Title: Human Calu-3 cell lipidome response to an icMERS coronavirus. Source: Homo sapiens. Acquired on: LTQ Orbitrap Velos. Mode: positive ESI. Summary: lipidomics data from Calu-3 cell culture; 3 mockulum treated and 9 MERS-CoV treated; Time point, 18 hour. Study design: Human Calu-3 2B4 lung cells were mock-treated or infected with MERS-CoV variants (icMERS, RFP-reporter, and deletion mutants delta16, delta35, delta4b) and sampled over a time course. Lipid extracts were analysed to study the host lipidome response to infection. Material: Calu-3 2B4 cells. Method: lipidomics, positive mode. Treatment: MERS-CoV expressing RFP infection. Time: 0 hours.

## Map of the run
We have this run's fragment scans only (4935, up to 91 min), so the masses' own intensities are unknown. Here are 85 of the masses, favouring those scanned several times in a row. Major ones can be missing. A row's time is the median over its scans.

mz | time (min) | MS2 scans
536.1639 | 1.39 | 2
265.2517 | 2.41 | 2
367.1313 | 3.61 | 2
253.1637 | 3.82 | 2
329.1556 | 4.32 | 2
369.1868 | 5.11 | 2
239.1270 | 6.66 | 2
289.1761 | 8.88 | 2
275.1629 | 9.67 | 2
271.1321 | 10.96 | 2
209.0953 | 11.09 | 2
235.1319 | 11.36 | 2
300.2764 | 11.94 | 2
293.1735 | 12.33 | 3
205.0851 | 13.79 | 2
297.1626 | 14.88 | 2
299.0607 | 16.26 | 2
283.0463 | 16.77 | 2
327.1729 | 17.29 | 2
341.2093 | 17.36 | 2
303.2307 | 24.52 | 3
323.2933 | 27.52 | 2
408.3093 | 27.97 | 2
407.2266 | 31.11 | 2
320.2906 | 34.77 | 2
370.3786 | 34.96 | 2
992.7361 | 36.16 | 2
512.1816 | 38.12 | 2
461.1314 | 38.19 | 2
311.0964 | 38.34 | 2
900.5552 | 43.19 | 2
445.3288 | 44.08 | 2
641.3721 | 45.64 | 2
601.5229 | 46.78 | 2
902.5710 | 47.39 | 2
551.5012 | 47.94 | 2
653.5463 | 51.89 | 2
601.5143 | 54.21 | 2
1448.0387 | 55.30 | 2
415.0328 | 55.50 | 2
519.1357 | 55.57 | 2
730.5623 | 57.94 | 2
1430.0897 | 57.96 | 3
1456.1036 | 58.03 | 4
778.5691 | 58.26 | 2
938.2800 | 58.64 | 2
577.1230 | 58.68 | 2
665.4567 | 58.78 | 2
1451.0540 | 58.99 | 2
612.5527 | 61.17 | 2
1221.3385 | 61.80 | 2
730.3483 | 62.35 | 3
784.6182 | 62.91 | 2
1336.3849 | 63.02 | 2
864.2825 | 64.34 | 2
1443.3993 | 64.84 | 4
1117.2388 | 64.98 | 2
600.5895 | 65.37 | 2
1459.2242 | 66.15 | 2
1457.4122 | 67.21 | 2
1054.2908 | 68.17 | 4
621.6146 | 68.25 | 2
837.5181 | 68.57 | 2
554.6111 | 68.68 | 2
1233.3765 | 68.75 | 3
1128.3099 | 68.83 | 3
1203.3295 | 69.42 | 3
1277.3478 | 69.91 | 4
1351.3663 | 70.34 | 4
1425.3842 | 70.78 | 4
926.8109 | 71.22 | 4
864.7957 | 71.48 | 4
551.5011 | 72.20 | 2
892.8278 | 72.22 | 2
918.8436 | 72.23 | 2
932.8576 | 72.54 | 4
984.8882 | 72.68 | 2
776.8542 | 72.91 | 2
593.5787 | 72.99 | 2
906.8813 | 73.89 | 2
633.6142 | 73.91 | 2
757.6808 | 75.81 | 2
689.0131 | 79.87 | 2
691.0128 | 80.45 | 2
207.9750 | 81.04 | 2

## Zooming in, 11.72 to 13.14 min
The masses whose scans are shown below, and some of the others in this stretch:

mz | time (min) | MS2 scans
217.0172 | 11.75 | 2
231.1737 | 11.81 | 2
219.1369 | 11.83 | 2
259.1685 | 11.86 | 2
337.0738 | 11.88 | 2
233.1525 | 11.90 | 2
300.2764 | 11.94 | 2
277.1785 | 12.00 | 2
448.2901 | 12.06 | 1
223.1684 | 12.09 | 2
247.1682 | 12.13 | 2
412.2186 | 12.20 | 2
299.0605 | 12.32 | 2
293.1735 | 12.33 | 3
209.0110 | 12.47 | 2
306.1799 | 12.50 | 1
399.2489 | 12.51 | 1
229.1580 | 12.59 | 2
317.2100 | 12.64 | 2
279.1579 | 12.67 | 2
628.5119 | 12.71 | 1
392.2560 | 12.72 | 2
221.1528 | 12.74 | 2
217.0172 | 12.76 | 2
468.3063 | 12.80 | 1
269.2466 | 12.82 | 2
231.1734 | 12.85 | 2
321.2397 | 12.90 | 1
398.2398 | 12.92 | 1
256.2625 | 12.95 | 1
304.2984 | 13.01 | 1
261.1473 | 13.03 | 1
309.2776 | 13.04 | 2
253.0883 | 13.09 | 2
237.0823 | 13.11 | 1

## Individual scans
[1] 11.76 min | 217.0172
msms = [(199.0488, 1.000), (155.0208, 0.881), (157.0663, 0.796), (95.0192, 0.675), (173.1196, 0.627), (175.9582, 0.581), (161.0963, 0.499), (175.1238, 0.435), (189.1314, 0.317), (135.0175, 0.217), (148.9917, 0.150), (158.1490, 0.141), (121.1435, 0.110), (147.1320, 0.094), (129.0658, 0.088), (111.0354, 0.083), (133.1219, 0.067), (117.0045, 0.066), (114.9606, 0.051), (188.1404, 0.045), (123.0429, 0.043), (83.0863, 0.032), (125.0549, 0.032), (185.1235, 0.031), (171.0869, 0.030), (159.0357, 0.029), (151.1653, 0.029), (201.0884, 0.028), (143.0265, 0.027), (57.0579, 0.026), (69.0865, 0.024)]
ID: No confident formula. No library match.

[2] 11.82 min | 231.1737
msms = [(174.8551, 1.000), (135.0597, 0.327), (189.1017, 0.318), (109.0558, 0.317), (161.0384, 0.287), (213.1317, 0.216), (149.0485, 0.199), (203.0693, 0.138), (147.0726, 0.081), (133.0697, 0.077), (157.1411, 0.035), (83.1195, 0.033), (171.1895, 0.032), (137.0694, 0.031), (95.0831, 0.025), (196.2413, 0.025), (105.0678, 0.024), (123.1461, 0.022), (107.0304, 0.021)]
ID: Composition C16H23O+; not identified further. A better scan would help confirm this. Much of the strong signal is not assigned to this ion.

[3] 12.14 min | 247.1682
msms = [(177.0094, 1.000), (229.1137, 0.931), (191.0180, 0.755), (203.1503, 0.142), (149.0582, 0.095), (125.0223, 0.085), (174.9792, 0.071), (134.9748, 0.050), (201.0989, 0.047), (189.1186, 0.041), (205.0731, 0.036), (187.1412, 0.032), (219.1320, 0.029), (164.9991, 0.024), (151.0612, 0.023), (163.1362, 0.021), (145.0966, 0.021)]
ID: Composition C16H23O2+; not identified further. A better scan would help confirm this. Much of the strong signal is not assigned to this ion.

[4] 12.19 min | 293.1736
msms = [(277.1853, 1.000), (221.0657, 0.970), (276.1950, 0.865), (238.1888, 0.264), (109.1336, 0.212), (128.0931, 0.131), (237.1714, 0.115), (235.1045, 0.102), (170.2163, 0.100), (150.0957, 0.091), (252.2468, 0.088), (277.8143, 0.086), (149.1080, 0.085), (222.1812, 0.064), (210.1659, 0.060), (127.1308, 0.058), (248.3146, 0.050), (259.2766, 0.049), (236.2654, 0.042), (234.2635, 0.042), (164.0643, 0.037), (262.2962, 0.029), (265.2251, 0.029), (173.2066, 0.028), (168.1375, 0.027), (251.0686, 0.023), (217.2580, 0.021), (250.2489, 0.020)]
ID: Composition C17H25O4+; not identified further. A better scan would help confirm this. Much of the strong signal is not assigned to this ion.

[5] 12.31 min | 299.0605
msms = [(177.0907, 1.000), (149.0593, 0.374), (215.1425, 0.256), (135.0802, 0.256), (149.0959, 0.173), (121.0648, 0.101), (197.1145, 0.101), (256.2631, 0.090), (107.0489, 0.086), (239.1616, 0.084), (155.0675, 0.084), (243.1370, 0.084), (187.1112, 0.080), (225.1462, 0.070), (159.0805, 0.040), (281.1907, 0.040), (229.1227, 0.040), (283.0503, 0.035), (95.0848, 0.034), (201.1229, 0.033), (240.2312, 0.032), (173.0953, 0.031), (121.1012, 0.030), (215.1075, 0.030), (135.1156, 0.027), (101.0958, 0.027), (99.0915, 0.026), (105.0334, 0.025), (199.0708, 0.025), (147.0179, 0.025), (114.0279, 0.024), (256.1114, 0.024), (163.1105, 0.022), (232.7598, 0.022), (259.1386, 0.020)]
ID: Candidate ion formulas, none certain: C13H16ClN2O2S+, score 0.34. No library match.

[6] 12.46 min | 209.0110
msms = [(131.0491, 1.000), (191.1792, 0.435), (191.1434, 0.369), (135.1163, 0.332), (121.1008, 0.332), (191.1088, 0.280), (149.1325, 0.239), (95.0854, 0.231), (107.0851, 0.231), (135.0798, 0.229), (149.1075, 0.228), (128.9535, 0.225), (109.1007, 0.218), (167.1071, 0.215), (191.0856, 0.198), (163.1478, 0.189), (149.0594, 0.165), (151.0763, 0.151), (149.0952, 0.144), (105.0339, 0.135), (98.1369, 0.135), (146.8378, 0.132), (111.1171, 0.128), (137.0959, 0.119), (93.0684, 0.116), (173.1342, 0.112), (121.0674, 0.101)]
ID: No confident formula. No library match.

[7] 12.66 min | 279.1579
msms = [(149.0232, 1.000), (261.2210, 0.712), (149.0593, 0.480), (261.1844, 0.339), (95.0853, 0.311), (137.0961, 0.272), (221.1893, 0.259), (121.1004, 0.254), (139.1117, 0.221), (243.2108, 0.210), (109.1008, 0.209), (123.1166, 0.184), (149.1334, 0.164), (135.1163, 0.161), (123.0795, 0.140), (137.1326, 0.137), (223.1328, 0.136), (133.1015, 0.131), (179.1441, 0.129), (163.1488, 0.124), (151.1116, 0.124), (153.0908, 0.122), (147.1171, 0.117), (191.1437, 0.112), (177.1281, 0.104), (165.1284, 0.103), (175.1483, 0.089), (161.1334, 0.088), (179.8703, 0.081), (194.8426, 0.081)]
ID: Likely formula C16H22O4 ([M+H]+, ion C16H23O4+). (p = 0.90).
Peak formulas, by exact mass:
  95.0853 C7H11+
  109.1008 C8H13+
  121.1004 C9H13+
  123.0795 C8H11O+
  123.1166 C9H15+
  133.1015 C10H13+
  135.1163 C10H15+
  137.0961 C9H13O+
  137.1326 C10H17+
  139.1117 C9H15O+
  147.1171 C11H15+
  149.0232 C8H5O3+
  149.0593 C9H9O2+
  151.1116 C10H15O+
  153.0908 C9H13O2+
  163.1488 C12H19+
  175.1483 C13H19+
  177.1281 C12H17O+
  223.1328 C13H19O3+ loss of C3H4O

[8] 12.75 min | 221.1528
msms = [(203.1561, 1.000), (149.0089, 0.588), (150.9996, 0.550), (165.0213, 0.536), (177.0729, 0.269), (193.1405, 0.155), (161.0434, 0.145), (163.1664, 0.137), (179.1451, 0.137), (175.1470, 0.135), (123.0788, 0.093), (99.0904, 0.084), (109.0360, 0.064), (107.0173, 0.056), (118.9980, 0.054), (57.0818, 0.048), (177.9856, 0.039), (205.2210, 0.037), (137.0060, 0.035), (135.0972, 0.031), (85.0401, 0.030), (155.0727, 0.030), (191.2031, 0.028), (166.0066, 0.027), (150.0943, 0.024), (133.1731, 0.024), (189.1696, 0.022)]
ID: Composition C14H21O2+; not identified further. A better scan would help confirm this. Much of the strong signal is not assigned to this ion.

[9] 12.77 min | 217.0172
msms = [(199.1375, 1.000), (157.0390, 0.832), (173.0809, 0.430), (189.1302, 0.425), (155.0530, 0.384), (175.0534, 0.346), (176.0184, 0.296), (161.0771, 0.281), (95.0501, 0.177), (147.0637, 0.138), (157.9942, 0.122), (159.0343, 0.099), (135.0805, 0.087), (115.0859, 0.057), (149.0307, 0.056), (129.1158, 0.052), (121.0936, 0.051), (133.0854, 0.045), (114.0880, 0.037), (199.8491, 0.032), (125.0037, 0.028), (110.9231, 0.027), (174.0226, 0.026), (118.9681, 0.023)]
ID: No confident formula. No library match.

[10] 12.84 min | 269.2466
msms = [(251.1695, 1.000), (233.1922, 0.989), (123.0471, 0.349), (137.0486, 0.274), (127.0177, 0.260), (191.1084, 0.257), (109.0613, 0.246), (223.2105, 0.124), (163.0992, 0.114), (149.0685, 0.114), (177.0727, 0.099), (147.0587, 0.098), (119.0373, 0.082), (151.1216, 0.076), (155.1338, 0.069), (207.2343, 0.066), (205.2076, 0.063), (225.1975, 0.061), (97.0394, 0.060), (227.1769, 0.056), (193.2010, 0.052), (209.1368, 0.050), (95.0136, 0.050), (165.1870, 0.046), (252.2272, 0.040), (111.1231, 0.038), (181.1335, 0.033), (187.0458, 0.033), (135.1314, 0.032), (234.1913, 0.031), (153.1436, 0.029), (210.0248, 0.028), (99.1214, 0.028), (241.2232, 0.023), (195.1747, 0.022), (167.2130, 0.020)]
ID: Composition C17H33O2+; not identified further. A better scan would help confirm this. Much of the strong signal is not assigned to this ion.

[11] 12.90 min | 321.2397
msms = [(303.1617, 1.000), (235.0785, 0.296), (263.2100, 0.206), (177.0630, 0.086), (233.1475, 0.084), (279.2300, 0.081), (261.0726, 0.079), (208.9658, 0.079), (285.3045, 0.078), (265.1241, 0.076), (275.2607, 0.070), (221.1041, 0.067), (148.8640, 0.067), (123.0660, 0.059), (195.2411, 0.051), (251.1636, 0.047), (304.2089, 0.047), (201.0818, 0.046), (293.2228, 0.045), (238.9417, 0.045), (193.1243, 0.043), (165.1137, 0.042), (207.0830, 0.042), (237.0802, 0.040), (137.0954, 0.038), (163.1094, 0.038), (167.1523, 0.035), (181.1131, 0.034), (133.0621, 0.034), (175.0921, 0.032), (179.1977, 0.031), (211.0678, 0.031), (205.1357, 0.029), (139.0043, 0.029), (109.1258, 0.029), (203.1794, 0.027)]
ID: Ion formula probably C20H33O3+. A better scan would help confirm this. Much of the strong signal is not assigned to this ion.

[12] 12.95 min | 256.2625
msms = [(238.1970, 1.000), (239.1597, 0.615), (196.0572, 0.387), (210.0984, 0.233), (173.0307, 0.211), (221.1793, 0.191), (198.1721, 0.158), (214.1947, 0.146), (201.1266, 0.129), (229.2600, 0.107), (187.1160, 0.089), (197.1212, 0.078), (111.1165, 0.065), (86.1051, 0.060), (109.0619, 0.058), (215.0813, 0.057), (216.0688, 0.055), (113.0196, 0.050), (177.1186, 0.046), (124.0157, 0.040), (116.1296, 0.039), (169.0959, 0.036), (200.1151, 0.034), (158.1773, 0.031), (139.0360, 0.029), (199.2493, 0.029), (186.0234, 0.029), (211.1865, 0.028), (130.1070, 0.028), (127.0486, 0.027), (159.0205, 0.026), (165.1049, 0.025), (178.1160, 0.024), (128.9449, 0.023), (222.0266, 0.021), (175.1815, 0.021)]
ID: Ion formula probably C16H34NO+. A better scan would help confirm this. Much of the strong signal is not assigned to this ion.

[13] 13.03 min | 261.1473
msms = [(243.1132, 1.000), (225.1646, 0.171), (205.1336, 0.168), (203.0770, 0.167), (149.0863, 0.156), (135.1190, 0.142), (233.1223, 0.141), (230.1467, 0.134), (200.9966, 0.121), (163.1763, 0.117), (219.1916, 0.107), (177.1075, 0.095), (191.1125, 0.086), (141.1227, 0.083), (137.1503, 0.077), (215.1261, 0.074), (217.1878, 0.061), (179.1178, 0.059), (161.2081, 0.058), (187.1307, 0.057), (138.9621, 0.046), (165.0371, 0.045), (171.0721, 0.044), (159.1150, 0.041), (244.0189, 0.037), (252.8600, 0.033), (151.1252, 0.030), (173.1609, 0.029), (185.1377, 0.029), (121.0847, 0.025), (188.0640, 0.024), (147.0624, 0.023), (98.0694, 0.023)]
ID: Composition C16H21O3+; not identified further. A better scan would help confirm this. Much of the strong signal is not assigned to this ion.

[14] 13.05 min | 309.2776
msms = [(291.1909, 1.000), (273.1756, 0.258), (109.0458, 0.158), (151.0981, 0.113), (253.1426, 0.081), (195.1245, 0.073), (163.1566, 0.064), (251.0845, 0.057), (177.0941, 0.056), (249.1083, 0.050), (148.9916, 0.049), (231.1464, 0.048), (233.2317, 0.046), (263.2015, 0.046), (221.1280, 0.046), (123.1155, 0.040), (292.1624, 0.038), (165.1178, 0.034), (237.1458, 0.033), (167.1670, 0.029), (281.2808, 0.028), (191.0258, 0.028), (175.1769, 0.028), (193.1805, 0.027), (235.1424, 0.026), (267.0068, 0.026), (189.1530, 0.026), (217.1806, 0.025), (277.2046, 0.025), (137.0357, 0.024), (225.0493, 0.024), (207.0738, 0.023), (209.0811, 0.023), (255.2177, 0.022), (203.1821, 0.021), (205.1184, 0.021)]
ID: Composition C20H37O2+; not identified further. A better scan would help confirm this. Much of the strong signal is not assigned to this ion.

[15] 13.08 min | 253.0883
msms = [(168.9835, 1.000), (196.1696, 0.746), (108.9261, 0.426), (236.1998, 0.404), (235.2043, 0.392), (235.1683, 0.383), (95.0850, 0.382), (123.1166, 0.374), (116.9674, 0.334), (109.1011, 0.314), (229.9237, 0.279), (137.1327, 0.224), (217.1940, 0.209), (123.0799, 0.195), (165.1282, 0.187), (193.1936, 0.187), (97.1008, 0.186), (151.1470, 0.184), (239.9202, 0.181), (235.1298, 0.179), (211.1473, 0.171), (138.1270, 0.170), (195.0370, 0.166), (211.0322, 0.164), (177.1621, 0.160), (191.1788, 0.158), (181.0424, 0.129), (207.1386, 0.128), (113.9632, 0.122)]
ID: Low-mass fragments fit 123.1166 C9H15+, 109.1011 C8H13+, 97.1008 C7H13+, 95.0850 C7H11+. No confident formula. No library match.

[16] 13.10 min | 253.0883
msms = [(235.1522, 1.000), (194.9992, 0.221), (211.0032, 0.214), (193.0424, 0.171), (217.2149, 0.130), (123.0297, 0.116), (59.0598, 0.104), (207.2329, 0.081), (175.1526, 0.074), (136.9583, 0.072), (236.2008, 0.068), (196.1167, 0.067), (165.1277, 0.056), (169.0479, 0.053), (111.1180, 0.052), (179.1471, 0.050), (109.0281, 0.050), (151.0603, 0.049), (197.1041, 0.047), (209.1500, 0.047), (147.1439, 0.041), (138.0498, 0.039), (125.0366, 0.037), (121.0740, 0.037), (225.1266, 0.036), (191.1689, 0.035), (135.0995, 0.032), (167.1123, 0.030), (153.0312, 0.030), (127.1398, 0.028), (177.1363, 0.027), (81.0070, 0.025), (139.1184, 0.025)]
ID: Low-mass fragments fit 165.1277 C11H17O+, 59.0598 C2H7N2+. No confident formula. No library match.

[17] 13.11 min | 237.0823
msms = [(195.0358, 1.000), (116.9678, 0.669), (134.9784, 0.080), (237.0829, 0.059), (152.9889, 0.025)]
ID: Reads as inorganic or metal-containing ion. (p = 0.93)

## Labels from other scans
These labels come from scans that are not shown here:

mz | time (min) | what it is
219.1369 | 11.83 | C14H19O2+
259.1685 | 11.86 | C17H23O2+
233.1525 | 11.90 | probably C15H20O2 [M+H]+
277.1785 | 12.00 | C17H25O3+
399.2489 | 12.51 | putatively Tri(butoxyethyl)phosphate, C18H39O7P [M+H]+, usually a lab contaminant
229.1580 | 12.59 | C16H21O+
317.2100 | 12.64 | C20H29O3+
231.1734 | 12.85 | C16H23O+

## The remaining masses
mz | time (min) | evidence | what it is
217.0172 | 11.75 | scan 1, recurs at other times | unlabelled (perhaps background, or a peak's tail)
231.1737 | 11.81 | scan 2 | probably C16H23O+ (the spectrum may be mixed)
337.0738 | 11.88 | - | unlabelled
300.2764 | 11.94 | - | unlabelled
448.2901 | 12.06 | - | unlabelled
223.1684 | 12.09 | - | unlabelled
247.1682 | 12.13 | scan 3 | probably C16H23O2+ (the spectrum may be mixed)
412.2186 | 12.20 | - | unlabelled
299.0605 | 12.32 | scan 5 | unlabelled
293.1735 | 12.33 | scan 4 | probably C17H25O4+ (the spectrum may be mixed)
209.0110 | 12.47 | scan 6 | unlabelled
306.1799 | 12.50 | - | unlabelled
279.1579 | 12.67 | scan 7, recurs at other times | probably C16H22O4 [M+H]+ (perhaps background, or a peak's tail)
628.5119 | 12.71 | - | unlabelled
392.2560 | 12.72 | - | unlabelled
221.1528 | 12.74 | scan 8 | probably C14H21O2+ (the spectrum may be mixed)
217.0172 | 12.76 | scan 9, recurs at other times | unlabelled (perhaps background, or a peak's tail)
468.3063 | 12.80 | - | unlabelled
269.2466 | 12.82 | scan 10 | probably C17H33O2+ (the spectrum may be mixed)
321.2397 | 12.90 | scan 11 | tentatively C20H33O3+ (the spectrum may be mixed)
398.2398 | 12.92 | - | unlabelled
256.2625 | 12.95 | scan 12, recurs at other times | tentatively C16H34NO+ (the spectrum may be mixed) (perhaps background, or a peak's tail)
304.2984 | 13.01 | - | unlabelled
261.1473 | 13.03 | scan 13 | probably C16H21O3+ (the spectrum may be mixed)
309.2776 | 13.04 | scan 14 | probably C20H37O2+ (the spectrum may be mixed)
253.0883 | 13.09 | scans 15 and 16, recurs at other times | unlabelled (perhaps background, or a peak's tail)
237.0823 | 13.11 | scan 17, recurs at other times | probably an inorganic or metal-containing ion (perhaps background, or a peak's tail)